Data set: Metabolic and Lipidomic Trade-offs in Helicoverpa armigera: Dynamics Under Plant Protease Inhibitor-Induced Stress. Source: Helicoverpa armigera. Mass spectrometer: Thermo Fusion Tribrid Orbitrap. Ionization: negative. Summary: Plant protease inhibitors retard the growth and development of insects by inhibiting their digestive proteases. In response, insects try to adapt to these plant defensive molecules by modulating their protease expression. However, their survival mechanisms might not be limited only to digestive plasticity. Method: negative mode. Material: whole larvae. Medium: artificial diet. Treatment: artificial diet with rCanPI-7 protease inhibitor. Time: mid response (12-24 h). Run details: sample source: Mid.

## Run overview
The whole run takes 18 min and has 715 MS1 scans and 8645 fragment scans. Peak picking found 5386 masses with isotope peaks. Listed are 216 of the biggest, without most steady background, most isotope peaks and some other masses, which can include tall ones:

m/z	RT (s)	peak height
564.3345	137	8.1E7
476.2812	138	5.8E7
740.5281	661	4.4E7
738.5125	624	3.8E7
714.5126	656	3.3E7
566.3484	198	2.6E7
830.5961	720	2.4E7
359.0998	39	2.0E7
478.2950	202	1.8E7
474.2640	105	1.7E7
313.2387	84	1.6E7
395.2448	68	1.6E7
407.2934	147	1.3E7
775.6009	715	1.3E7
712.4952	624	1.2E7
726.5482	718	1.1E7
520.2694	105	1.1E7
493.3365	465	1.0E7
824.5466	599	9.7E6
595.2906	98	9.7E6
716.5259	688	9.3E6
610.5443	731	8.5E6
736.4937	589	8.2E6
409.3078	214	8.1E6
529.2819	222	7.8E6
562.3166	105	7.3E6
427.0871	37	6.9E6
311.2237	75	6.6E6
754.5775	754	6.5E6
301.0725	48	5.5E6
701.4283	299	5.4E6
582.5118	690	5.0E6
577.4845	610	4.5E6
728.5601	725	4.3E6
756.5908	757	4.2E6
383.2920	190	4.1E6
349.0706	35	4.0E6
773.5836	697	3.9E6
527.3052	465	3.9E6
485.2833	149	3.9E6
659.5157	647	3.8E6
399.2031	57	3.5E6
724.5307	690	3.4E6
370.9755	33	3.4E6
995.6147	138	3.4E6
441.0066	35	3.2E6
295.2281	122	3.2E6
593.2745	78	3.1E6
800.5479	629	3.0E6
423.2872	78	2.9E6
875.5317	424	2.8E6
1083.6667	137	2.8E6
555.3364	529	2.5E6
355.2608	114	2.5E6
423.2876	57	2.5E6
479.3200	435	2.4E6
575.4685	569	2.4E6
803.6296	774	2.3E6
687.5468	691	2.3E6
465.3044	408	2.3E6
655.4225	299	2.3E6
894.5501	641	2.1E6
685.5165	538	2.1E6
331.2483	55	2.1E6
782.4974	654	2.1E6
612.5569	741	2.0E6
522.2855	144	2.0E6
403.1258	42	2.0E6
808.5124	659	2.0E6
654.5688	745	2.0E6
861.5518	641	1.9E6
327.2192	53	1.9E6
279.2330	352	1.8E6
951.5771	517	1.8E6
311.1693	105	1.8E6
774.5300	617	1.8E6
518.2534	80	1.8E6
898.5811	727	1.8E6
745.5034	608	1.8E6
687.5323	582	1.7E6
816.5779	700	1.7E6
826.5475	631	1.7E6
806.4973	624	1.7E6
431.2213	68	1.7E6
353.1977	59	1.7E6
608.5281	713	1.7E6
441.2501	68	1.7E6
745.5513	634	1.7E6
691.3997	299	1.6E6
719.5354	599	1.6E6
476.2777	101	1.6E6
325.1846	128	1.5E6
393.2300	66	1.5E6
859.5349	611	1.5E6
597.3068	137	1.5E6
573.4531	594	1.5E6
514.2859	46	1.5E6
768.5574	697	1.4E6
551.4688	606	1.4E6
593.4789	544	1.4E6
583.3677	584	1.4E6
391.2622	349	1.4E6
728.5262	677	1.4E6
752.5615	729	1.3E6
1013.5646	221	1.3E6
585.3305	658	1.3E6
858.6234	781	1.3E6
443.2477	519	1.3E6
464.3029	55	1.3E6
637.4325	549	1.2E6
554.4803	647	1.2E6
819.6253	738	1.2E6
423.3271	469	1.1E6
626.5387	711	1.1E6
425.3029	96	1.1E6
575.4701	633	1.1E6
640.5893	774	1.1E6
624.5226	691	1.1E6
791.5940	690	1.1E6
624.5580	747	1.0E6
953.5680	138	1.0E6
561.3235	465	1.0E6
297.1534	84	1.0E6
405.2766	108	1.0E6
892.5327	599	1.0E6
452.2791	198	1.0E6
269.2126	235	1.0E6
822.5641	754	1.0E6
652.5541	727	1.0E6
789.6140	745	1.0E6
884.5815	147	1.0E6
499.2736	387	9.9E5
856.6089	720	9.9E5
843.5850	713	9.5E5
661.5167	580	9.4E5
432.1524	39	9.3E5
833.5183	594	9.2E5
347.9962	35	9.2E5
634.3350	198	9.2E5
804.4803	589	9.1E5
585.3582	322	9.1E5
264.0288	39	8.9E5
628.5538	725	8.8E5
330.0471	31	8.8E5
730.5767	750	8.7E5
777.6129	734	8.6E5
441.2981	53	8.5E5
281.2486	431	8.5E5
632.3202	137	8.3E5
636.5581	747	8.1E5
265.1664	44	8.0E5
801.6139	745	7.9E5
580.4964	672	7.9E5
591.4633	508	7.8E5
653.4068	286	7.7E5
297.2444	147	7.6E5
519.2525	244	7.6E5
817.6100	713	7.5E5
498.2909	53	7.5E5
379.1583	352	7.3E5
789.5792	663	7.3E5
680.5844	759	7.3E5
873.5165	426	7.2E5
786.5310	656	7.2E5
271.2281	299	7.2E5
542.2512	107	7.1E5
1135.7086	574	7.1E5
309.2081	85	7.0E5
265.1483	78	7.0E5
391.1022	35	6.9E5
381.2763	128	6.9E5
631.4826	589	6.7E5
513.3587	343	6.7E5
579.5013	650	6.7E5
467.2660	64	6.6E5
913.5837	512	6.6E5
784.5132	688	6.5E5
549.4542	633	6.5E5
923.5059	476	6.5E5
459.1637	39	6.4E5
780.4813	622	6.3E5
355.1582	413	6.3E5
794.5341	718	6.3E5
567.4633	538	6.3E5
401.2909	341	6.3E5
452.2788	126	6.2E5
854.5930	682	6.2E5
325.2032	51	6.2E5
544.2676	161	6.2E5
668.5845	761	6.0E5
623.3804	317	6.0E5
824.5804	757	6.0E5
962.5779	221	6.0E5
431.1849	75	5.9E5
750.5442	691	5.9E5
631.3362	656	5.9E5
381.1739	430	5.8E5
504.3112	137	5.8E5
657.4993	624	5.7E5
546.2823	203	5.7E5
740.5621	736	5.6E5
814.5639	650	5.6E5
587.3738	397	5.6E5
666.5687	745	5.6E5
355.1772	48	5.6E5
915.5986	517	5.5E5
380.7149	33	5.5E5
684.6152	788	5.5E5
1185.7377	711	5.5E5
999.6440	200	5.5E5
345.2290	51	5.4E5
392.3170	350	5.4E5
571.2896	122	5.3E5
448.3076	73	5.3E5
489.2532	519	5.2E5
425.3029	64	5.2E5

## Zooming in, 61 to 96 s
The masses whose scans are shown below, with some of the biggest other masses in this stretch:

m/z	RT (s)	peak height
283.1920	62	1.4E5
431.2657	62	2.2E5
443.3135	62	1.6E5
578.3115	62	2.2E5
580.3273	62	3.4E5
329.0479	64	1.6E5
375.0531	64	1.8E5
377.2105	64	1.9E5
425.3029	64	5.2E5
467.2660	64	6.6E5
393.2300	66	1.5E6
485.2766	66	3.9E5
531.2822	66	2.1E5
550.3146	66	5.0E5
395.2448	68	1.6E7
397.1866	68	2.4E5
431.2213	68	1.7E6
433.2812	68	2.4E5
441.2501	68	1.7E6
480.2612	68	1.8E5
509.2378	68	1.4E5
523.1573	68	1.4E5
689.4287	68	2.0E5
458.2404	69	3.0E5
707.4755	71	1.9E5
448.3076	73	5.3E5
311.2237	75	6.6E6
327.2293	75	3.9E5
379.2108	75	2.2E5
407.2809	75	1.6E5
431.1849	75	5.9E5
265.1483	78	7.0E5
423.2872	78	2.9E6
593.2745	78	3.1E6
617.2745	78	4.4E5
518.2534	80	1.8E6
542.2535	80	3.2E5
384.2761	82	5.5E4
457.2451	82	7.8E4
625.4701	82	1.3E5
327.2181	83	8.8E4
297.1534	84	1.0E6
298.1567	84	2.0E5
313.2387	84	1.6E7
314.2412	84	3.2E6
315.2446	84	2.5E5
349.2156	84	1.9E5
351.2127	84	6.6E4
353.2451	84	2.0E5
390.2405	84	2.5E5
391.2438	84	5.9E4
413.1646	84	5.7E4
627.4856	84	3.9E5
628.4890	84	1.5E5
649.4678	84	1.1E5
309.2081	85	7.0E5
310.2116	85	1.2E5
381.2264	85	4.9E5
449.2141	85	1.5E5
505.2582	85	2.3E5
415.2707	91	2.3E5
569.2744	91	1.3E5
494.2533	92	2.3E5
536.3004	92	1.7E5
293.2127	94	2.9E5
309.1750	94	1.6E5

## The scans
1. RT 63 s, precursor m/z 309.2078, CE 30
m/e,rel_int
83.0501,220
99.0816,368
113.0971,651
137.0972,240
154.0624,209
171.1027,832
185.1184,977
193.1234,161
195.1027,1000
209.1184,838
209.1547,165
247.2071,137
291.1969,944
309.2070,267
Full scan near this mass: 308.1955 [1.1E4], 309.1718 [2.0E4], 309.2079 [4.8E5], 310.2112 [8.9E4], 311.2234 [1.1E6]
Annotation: The ion is C18H29O4-.
Peak formulas, by exact mass: 83.0501 C5H7O- | 99.0816 C6H11O- | 113.0971 C7H13O- (C11H16O3 lost) | 137.0972 C9H13O- (C9H16O3 lost) | 171.1027 C9H15O3- (C9H14O lost) | 185.1184 C10H17O3- (C8H12O lost) | 193.1234 C12H17O2- (C6H12O2 lost) | 195.1027 C11H15O3- (C7H14O lost) | 209.1184 C12H17O3- (C6H12O lost) | 209.1547 C13H21O2- (C5H8O2 lost) | 247.2071 C17H27O- (CH2O3 lost) | 291.1969 C18H27O3- (H2O lost) | 309.2070 precursor

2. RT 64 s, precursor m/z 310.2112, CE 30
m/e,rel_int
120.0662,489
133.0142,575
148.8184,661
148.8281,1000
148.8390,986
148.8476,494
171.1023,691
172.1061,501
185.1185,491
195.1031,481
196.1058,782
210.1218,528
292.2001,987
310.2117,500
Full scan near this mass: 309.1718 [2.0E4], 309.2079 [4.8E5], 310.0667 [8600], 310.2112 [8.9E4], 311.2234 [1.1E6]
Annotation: The ion is C18H29O4-. What was isolated is the M+1 isotope of that ion.

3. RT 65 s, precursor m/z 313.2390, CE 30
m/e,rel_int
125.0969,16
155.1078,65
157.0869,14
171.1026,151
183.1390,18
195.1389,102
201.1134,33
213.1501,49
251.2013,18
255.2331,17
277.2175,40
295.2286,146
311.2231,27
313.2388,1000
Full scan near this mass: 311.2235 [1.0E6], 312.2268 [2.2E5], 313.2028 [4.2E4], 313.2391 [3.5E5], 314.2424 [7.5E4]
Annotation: The ion is C18H33O4-.
Peak formulas, by exact mass: 125.0969 C8H13O- (C10H20O3 lost) | 155.1078 C9H15O2- (C9H18O2 lost) | 157.0869 C8H13O3- (C10H20O lost) | 171.1026 C9H15O3- (C9H18O lost) | 183.1390 C11H19O2- (C7H14O2 lost) | 195.1389 C12H19O2- (C6H14O2 lost) | 201.1134 C10H17O4- (C8H16 lost) | 213.1501 C12H21O3- (C6H12O lost) | 251.2013 C16H27O2- (C2H6O2 lost) | 255.2331 C16H31O2- (C2H2O2 lost) | 277.2175 C18H29O2- (2 H2O lost) | 295.2286 C18H31O3- (H2O lost) | 313.2388 precursor

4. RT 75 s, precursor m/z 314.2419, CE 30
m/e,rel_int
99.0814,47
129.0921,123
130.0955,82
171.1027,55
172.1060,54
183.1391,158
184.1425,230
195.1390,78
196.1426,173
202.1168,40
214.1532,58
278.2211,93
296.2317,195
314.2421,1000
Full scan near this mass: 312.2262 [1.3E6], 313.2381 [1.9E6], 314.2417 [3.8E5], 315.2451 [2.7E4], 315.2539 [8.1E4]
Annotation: The ion is C18H33O4-. What was isolated is the M+1 isotope of that ion.

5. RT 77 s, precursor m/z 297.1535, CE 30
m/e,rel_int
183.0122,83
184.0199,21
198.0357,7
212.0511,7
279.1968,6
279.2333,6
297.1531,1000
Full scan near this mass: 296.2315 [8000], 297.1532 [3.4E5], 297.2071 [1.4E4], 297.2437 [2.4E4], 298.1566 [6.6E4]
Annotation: Likely metal adduct ion.

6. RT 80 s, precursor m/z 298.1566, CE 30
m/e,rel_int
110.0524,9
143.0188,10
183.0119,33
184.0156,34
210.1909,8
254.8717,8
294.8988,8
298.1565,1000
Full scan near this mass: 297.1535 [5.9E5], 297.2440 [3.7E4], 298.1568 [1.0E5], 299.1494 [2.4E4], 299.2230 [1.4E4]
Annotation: The ion is C16H25O3S-. What was isolated is the M+1 isotope of that ion.

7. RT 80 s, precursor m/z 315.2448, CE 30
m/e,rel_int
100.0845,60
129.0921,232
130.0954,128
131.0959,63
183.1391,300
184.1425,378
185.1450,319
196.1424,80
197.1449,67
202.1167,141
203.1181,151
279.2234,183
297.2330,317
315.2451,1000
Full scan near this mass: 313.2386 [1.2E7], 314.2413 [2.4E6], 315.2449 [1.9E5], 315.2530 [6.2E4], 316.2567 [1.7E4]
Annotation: Ion formula probably C18H33O4-. What was isolated is the M+2 isotope of that ion.

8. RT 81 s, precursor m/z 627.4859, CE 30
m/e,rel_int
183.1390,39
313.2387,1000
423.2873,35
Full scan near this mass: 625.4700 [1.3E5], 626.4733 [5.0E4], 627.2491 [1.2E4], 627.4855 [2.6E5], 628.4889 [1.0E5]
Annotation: This mass peaks at the same time as that of scan 3, and the two masses fit one molecule, C18H34O4, as [M-H]- there and [2M-H]- here. That would make the ion C36H67O8-.
Peak formulas, by exact mass: 313.2387 C18H33O4-

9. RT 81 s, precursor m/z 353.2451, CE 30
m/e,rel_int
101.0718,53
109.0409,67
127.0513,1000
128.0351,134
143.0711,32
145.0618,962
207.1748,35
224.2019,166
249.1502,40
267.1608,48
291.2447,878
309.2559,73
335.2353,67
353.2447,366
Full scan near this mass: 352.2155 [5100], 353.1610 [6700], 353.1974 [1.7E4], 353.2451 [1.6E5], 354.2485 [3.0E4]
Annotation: The ion is C19H33N2O4-. Class: Carboxylic acids and derivatives. May be an in-source fragment.
Peak formulas, by exact mass: 101.0718 C4H9N2O- | 109.0409 C5H5N2O- | 127.0513 C5H7N2O2- | 128.0351 C5H6NO3- | 145.0618 C5H9N2O3- | 224.2019 C14H26NO- (C5H7NO3 lost) | 267.1608 C15H23O4- (C4H10N2 lost) | 291.2447 C18H31N2O- (CH2O3 lost) | 309.2559 C18H33N2O2- (CO2 lost) | 335.2353 C19H31N2O3- (H2O lost) | 353.2447 precursor

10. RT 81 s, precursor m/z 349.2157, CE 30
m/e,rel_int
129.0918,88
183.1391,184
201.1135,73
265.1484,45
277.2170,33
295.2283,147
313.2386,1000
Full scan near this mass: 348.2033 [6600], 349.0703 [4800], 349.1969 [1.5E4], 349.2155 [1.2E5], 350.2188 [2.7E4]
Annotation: This mass peaks at the same time as that of scan 3, and together they fit one molecule, C18H34O4, as [M-H]- there and [M+Cl]- here. Tentatively the lipid FA 18:1;O2 (C18H34O4, [M+Cl]-).
Peak formulas, by exact mass: 129.0918 C7H13O2- | 183.1391 C11H19O2- (C7H15ClO2 lost) | 201.1135 C10H17O4- (C8H17Cl lost) | 295.2283 C18H31O3- | 313.2386 C18H33O4- (HCl lost)

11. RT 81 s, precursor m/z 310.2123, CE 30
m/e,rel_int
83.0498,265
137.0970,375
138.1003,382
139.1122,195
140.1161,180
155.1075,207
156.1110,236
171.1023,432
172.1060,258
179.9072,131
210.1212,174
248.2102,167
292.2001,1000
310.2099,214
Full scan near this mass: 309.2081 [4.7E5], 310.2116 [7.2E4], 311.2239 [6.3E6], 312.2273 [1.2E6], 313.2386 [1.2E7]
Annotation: Ion formula probably C18H29O4-. What was isolated is the M+1 isotope of that ion.

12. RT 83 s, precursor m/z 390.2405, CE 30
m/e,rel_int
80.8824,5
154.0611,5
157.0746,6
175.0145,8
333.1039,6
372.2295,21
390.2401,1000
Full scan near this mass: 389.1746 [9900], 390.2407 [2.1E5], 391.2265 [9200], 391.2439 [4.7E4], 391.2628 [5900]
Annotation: Ion formula probably C21H32N3O4-.
Peak formulas, by exact mass: 372.2295 C21H30N3O3- (H2O lost) | 390.2401 precursor

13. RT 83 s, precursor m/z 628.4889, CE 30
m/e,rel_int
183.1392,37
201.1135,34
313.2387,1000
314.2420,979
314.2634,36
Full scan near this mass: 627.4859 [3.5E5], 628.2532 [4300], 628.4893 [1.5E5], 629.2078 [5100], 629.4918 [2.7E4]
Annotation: The ion is C36H67O8-. What was isolated is the M+1 isotope of that ion.

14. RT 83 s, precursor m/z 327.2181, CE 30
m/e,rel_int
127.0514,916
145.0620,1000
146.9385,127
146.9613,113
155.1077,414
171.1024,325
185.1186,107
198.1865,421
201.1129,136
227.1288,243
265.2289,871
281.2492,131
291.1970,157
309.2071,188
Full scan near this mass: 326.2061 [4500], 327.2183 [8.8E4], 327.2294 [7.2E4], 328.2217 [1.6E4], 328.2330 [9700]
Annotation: Ion C18H31O5-, likely [M-H]- of C18H32O5; structure open. Much of the strong signal is not assigned to this ion.

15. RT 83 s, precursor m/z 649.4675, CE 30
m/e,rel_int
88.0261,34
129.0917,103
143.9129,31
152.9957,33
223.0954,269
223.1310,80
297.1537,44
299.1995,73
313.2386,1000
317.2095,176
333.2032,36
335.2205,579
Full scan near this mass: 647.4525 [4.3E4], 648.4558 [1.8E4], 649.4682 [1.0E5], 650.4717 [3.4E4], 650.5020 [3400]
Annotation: Appears at about the same time as scan 10, and the two masses fit one molecule, C18H34O4, as [M+Cl]- there and [2M+Na-2H]- here. The ion is then C36H66NaO8-.
Peak formulas, by exact mass: 129.0917 C7H13O2- | 223.0954 C10H16NaO4- | 223.1310 C11H20NaO3- | 299.1995 C18H28NaO2- | 313.2386 C18H33O4- | 317.2095 C18H30NaO3- | 335.2205 C18H32NaO4-

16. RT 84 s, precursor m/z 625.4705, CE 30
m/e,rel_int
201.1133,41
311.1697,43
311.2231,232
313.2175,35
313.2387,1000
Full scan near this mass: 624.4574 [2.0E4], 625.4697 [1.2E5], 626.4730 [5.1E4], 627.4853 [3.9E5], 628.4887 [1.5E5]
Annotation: Formula candidates: C36H65O8- 0.85. The first would be C36H66O8 as [M-H]-. If C36H65O8-: assigned ions: 313.2387 C18H33O4-, 311.2231 C18H31O4-, 311.1697 C13H27O8-, 201.1133 C10H17O4-. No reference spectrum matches.

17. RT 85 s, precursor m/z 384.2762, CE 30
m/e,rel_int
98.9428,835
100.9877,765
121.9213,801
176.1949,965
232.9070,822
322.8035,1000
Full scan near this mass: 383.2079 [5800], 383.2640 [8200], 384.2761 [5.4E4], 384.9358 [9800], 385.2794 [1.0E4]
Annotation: Ion formula probably C21H38NO5-. Much of the strong signal is not assigned to this ion.

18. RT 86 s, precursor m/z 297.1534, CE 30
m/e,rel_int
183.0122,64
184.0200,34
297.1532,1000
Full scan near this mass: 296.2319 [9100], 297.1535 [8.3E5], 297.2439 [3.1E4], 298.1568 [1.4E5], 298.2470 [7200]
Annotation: Ion C16H25O3S-, likely [M-H]- of C16H26O3S; structure open. Class: Benzene and substituted derivatives.
Peak formulas, by exact mass: 183.0122 C8H7O3S- (C8H18 lost) | 184.0200 C8H8O3S-• | 297.1532 precursor
Possible structures for C16H26O3S [M-H]- (probability): 4-decan-2-ylbenzenesulfonic acid, CCCCCCCCC(C)c1ccc(S(=O)(=O)O)cc1, p=0.18 | 4-decan-3-ylbenzenesulfonic acid, CCCCCCCC(CC)c1ccc(S(=O)(=O)O)cc1, p=0.07 | C10-LAS, CCCCCCC(CCC)c1ccc(S(=O)(=O)O)cc1, p=0.05 | 4-decan-5-ylbenzenesulfonic acid, CCCCCC(CCCC)c1ccc(S(=O)(=O)O)cc1, p=0.03 | other, p=0.67

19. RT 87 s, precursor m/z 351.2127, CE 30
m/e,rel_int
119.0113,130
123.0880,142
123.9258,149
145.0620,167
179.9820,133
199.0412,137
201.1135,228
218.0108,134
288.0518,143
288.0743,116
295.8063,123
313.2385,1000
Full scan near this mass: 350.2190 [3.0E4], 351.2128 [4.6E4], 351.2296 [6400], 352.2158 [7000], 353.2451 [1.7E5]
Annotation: Ion formula probably C18H34ClO4-. What was isolated is the M+2 isotope of that ion.

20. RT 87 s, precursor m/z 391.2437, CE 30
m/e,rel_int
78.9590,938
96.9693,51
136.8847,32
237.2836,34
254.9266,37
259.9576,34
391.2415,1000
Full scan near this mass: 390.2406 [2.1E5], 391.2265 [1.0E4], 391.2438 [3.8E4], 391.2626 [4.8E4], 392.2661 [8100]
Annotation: Ion formula probably C21H32N3O4-. What was isolated is the M+1 isotope of that ion. The spectrum may be mixed.

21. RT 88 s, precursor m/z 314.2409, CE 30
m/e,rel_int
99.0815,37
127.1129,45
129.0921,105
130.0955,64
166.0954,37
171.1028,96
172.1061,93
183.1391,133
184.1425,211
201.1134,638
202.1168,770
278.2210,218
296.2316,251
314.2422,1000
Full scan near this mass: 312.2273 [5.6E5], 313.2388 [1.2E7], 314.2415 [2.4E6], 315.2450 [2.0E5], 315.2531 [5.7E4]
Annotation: Ion formula probably C18H33O4-. What was isolated is the M+1 isotope of that ion.

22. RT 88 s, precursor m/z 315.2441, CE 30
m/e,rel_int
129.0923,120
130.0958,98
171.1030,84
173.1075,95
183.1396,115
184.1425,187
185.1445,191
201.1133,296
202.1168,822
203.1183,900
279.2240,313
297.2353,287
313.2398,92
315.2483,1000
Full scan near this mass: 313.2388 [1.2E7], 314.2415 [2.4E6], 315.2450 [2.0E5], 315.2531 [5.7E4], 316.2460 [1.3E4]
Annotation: No formula scored well. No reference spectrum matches.

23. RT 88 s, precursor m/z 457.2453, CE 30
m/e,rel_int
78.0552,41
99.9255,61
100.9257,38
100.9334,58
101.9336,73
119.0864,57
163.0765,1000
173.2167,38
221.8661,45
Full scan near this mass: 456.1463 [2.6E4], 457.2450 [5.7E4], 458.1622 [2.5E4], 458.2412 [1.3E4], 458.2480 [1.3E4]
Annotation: Formula candidates: C23H37O9- 0.70; C24H33N4O5- 0.11. If C23H37O9-: assigned product ions: 163.0765 C10H11O2-, 119.0864 C9H11-. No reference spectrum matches.

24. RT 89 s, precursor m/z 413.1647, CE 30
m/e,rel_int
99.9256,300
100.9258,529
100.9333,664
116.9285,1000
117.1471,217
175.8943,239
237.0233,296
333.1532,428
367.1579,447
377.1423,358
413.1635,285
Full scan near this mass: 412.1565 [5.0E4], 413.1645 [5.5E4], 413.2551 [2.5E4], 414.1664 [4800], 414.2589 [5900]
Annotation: Neutral losses: 2 H2O to 377.1423, CH2O2 to 367.1579. No formula scored well. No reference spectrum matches.

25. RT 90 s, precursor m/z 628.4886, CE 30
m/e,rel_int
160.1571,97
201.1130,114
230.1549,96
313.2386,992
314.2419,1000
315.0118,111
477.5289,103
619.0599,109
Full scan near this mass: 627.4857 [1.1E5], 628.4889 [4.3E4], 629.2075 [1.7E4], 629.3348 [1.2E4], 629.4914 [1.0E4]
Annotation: The ion is C36H67O8-. What was isolated is the M+1 isotope of that ion.

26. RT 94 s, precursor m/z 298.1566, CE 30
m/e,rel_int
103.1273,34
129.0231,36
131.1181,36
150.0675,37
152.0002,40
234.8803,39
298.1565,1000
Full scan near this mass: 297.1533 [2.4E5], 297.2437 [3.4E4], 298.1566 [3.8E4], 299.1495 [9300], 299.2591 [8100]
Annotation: The ion is C16H25O3S-. What was isolated is the M+1 isotope of that ion.

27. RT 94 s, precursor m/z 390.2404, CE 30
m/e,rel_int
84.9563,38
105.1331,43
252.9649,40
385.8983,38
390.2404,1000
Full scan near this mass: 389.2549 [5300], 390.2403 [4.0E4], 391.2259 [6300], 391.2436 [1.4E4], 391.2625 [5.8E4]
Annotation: Ion formula probably C21H32N3O4-. A better scan would help confirm this.

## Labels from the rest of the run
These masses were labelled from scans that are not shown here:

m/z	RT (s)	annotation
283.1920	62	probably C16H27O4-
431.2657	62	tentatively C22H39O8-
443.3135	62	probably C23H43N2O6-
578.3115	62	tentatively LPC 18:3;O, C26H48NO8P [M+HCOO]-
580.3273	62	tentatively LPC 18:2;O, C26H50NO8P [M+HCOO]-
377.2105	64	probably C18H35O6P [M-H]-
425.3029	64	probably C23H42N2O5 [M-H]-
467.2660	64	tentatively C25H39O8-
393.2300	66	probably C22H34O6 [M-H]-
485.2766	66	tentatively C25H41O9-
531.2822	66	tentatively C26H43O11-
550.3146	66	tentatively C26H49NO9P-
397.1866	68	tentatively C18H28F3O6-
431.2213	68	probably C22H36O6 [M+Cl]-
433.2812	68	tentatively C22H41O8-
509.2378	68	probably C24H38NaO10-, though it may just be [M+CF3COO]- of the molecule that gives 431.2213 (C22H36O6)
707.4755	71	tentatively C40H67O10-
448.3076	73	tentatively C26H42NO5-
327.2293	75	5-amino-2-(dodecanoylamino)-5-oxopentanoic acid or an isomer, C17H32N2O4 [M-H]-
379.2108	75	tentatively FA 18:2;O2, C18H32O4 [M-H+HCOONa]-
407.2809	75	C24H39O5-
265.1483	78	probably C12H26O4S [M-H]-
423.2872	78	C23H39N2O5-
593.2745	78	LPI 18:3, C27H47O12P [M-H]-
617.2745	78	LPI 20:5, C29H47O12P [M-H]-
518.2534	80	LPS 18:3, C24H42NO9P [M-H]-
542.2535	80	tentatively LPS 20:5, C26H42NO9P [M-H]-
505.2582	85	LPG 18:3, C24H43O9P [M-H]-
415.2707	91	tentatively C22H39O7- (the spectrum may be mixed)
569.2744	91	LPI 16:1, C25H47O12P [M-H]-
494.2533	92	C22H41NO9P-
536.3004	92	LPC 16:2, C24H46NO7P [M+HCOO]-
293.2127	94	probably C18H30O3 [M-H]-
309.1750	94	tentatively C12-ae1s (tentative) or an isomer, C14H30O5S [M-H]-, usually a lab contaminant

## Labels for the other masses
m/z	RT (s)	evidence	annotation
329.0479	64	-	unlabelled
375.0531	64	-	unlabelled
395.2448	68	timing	probably [M-H]- of the molecule that gives 431.2213 (C22H36O6)
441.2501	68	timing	probably [M+HCOO]- of the molecule that gives 431.2213 (C22H36O6)
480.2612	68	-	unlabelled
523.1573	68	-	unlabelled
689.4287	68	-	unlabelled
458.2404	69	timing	probably [M+NO3]- of the molecule that gives 431.2213 (C22H36O6)
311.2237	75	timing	probably [M-H]- of the molecule that gives 379.2108 (tentatively FA 18:2;O2)
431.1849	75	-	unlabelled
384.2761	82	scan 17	tentatively C21H38NO5- (the spectrum may be mixed)
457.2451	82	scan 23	unlabelled
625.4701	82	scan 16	unlabelled
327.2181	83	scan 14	probably C18H32O5 [M-H]- (the spectrum may be mixed)
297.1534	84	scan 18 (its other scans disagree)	probably C16H26O3S [M-H]-
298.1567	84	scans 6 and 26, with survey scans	probably an isotope peak of 297.1534
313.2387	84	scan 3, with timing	probably [M-H]- of the molecule that gives 349.2156 (tentatively FA 18:1;O2)
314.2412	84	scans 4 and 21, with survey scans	probably an isotope peak of 313.2387
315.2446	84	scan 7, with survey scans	probably an isotope peak of 313.2387
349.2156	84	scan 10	tentatively FA 18:1;O2, C18H34O4 [M+Cl]-
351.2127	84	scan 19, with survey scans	probably an isotope peak of 349.2156
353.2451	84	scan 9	C19H33N2O4-
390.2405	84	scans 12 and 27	tentatively C21H32N3O4-
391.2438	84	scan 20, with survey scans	probably an isotope peak of 390.2405
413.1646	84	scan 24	unlabelled
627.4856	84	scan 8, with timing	probably [2M-H]- of the molecule that gives 349.2156 (tentatively FA 18:1;O2)
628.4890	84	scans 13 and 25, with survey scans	probably an isotope peak of 627.4856
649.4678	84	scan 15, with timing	probably [2M+Na-2H]- of the molecule that gives 349.2156 (tentatively FA 18:1;O2)
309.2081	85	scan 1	C18H29O4-
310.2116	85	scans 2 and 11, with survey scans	probably an isotope peak of 309.2081
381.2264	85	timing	probably [M-H+HCOONa]- of the molecule that gives 349.2156 (tentatively FA 18:1;O2)
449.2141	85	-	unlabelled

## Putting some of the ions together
- At 68 s, 4 masses probably come from one molecule, C22H36O6: 431.2213 [M+Cl]-, 395.2448 [M-H]-, 441.2501 [M+HCOO]- and 458.2404 [M+NO3]-.
- At 75 s, 2 masses probably come from one molecule, tentatively FA 18:2;O2 (C18H32O4): 379.2108 [M-H+HCOONa]- and 311.2237 [M-H]-.
- At 84 s, 5 masses probably come from one molecule, tentatively FA 18:1;O2 (C18H34O4): 349.2156 [M+Cl]-, 313.2387 [M-H]-, 381.2264 [M-H+HCOONa]-, 627.4856 [2M-H]- and 649.4678 [2M+Na-2H]-.